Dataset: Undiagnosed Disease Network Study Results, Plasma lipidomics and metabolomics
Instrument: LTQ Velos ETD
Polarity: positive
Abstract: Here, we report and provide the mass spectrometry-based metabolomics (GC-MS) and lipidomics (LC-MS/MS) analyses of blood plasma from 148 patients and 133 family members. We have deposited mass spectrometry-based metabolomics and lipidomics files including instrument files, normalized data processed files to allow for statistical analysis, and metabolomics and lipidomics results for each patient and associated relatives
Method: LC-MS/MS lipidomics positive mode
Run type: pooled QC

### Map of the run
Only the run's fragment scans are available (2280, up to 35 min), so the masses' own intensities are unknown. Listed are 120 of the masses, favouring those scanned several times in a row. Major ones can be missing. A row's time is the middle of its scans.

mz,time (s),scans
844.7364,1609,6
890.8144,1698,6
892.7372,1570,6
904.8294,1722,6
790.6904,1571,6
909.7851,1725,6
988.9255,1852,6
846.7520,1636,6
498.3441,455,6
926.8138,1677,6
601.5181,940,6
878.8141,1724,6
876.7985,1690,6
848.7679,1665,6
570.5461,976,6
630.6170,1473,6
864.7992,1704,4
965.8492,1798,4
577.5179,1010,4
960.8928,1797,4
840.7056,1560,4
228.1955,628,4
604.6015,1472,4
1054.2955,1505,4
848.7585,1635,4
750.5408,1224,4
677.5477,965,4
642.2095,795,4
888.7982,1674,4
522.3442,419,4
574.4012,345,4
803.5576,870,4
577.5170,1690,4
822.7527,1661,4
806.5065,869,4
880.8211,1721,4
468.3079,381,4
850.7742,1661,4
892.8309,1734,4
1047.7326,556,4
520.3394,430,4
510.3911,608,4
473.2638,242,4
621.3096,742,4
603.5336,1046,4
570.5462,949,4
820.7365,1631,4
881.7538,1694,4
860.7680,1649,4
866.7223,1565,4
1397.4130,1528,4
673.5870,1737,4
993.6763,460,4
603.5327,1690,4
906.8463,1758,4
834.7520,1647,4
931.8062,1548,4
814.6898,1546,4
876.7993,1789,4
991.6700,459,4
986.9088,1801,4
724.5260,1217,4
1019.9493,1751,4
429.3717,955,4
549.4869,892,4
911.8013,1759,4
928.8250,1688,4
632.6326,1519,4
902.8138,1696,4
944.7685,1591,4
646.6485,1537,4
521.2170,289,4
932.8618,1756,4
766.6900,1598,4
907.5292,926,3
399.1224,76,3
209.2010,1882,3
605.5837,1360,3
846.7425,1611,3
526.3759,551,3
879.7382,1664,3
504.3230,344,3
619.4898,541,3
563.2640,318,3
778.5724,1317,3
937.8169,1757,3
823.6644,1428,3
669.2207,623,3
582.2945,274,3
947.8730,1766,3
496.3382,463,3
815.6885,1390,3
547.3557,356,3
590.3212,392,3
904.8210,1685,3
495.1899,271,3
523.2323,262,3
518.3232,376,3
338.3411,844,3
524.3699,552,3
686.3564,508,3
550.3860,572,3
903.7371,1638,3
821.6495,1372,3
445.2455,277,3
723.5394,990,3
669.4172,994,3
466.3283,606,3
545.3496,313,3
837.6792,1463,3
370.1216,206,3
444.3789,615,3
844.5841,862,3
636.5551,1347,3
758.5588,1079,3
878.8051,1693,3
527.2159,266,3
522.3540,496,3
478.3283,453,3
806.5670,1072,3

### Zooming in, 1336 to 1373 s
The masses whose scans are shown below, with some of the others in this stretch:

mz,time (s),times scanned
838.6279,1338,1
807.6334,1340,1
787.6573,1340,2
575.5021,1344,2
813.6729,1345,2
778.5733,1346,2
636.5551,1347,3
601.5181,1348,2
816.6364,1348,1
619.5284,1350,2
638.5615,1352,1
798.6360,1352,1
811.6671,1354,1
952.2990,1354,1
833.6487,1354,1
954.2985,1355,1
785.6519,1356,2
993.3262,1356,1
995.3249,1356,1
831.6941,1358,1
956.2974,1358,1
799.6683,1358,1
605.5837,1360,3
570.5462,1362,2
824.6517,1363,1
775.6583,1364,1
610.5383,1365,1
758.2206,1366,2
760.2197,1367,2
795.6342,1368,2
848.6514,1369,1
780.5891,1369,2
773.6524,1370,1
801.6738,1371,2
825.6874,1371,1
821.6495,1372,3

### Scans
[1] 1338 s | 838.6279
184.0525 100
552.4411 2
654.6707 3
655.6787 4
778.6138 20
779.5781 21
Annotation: Tentative composition C48H89NO8P+. A better scan would help confirm this.

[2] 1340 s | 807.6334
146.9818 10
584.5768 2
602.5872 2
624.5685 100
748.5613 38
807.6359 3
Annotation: A weak lead: SM 40:2;O2, C45H89N2O6P, [M+Na]+.
Peak assignments: 807.6359 C45H89N2NaO6P+ (precursor); 748.5613 C42H80NNaO6P+ loss of C3H9N; 146.9818 C2H5NaO4P+

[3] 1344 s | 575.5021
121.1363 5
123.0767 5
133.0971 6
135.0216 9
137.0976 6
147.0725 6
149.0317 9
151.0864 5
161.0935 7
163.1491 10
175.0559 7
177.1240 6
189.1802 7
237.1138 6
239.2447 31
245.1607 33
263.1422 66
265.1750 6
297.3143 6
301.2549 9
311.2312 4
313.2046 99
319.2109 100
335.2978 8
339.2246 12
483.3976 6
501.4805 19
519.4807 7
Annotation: Composition C37H67O4+; not identified further. A better scan would help confirm this. Some main peaks are unassigned, so the spectrum may be mixed.

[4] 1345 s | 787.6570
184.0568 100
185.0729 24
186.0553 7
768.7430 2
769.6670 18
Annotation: Tentative composition C45H90N2O6P+. What was isolated is the M+2 isotope of that ion.

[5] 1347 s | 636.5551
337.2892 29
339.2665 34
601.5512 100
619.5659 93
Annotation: Tentative composition C39H74NO5+. Some main peaks are unassigned, so the spectrum may be mixed.

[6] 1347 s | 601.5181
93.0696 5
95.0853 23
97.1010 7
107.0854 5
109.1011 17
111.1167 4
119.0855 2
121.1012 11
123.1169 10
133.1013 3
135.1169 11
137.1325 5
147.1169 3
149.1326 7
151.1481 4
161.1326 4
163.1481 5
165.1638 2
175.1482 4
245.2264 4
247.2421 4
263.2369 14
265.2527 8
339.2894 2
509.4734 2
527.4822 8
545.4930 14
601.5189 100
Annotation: Tentative composition C39H69O4+.
Peak assignments: 601.5189 C39H69O4+ (precursor); 545.4930 C36H65O3+ loss of C3H4O; 527.4822 C36H63O2+ loss of C3H6O2; 509.4734 C36H61O+ loss of C3H8O3; 339.2894 C21H39O3+; 265.2527 C18H33O+; 263.2369 C18H31O+; 247.2421 C18H31+; 245.2264 C18H29+; 175.1482 C13H19+; 165.1638 C12H21+; 163.1481 C12H19+; 161.1326 C12H17+; 151.1481 C11H19+; 149.1326 C11H17+; 147.1169 C11H15+; 137.1325 C10H17+; 135.1169 C10H15+; 133.1013 C10H13+; 123.1169 C9H15+; 121.1012 C9H13+; 119.0855 C9H11+; 111.1167 C8H15+; 109.1011 C8H13+; 107.0854 C8H11+; 97.1010 C7H13+; 95.0853 C7H11+; 93.0696 C7H9+

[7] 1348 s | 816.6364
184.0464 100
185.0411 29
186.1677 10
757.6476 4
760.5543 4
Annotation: Tentative composition C46H89NO8P+. What was isolated is the M+2 isotope of that ion.

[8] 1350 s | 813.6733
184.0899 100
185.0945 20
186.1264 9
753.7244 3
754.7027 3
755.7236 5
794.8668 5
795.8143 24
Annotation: Tentative composition C47H92N2O6P+. What was isolated is the M+2 isotope of that ion.

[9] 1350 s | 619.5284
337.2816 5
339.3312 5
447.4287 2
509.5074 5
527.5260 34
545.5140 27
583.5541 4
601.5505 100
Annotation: Tentative composition C39H71O5+. A better scan would help confirm this. Some main peaks are unassigned, so the spectrum may be mixed.

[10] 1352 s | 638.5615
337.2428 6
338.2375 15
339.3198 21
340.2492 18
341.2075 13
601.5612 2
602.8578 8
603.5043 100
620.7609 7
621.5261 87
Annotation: Tentative composition C39H74NO5+. What was isolated is the M+2 isotope of that ion.

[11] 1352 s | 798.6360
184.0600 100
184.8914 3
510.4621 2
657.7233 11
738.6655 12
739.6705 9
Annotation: A weak lead: PC 38:1, C46H90NO8P, [M+H-H2O]+.
Peak assignments: 184.0600 C8H10NO4+

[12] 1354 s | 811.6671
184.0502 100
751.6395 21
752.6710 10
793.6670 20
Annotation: C47H92N2O6P+; most likely C47H91N2O6P as [M+H]+. No structure assigned. Class: Sphingolipids. A better scan would help confirm this.

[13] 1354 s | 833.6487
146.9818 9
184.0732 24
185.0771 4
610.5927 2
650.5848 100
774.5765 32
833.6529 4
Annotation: Appears at about the same time as scan 12, and the two masses fit one molecule, C47H91N2O6P, as [M+H]+ there and [M+Na]+ here. That would make the ion C47H91N2NaO6P+.
Peak assignments: 833.6529 C47H91N2NaO6P+ (precursor); 774.5765 C44H82NNaO6P+ loss of C3H9N; 146.9818 C2H5NaO4P+

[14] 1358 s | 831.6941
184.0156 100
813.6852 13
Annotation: Tentative composition C47H96N2O7P+. A better scan would help confirm this.
Peak assignments: 813.6852 C47H94N2O6P+ loss of H2O; 184.0156 C7H7NO3P+

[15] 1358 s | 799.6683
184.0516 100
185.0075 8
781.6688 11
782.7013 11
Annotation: C46H92N2O6P+; most likely C46H91N2O6P as [M+H]+. No structure assigned. A better scan would help confirm this.

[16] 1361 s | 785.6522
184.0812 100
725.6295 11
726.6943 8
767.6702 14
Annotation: Tentative composition C45H90N2O6P+.

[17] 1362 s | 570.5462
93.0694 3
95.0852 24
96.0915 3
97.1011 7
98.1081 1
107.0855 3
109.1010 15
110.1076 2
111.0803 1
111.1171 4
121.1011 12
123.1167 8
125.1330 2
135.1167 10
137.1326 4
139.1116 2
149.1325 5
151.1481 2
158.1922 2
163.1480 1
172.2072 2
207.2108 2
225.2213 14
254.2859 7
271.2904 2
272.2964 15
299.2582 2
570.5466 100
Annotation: Tentative composition C35H72NO4+. A better scan would help confirm this.
Peak assignments: 570.5466 C35H72NO4+ (precursor); 299.2582 C18H35O3+; 225.2213 C15H29O+; 207.2108 C15H27+; 163.1480 C12H19+; 151.1481 C11H19+; 149.1325 C11H17+; 139.1116 C9H15O+; 137.1326 C10H17+; 135.1167 C10H15+; 125.1330 C9H17+; 123.1167 C9H15+; 121.1011 C9H13+; 111.1171 C8H15+; 111.0803 C7H11O+; 109.1010 C8H13+; 107.0855 C8H11+; 97.1011 C7H13+; 95.0852 C7H11+; 93.0694 C7H9+

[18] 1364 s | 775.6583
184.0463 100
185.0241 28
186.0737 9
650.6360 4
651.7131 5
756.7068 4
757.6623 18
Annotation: Tentative composition C44H90N2O6P+. What was isolated is the M+2 isotope of that ion.

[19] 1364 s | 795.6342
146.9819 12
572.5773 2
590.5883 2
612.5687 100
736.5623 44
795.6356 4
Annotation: C44H89N2NaO6P+; most likely C44H89N2O6P as [M+Na]+. No structure assigned. Class: Sphingolipids.
Peak assignments: 795.6356 C44H89N2NaO6P+ (precursor); 736.5623 C41H80NNaO6P+ loss of C3H9N; 146.9819 C2H5NaO4P+

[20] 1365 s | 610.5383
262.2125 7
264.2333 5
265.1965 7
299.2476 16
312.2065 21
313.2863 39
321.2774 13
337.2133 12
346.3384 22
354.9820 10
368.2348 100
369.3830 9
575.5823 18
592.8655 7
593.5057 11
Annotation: Tentative composition C37H72NO5+. A better scan would help confirm this.

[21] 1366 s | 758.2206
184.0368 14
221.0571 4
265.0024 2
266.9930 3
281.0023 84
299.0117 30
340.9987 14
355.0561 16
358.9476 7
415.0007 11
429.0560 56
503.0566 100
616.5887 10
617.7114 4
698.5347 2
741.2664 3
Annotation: Reads as siloxane background ion. A better scan would help confirm this.

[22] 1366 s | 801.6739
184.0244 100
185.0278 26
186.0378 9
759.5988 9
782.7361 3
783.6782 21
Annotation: Tentative composition C46H92N2O6P+. What was isolated is the M+2 isotope of that ion.

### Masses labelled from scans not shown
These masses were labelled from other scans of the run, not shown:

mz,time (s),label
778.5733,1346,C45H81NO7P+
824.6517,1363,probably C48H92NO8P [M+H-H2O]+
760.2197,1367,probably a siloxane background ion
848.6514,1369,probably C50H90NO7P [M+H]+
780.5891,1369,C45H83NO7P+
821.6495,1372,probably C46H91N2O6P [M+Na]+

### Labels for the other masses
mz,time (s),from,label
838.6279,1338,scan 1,tentatively C48H89NO8P+
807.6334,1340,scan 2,"tentatively SM 40:2;O2, C45H89N2O6P [M+Na]+"
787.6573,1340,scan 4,perhaps an isotope peak of C45H90N2O6P+
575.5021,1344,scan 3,probably C37H67O4+ (the spectrum may be mixed)
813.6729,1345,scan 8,perhaps an isotope peak of C47H92N2O6P+
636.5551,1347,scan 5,tentatively C39H74NO5+ (the spectrum may be mixed)
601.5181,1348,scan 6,tentatively C39H69O4+
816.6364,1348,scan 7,perhaps an isotope peak of C46H89NO8P+
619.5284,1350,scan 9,tentatively C39H71O5+ (the spectrum may be mixed)
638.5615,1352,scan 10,perhaps an isotope peak of C39H74NO5+
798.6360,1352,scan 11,"tentatively PC 38:1, C46H90NO8P [M+H-H2O]+"
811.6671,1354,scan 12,probably C47H91N2O6P [M+H]+
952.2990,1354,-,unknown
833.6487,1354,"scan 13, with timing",probably [M+Na]+ of the molecule that gives 811.6671 (C47H91N2O6P)
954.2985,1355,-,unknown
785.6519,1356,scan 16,tentatively C45H90N2O6P+
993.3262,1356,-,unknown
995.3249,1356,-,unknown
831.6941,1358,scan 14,tentatively C47H96N2O7P+
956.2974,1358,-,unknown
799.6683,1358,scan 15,probably C46H91N2O6P [M+H]+
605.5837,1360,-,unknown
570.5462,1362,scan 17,tentatively C35H72NO4+
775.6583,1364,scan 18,perhaps an isotope peak of C44H90N2O6P+
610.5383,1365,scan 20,tentatively C37H72NO5+
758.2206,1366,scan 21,probably a siloxane background ion
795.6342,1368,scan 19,probably C44H89N2O6P [M+Na]+
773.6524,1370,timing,probably [M+H]+ of the molecule that gives 795.6342 (C44H89N2O6P)
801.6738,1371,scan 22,perhaps an isotope peak of C46H92N2O6P+
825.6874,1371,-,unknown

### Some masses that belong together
- At 1354 s, 2 masses probably come from one molecule, C47H91N2O6P: 811.6671 [M+H]+ and 833.6487 [M+Na]+.
- At 1368 s, 2 masses probably come from one molecule, C44H89N2O6P: 795.6342 [M+Na]+ and 773.6524 [M+H]+.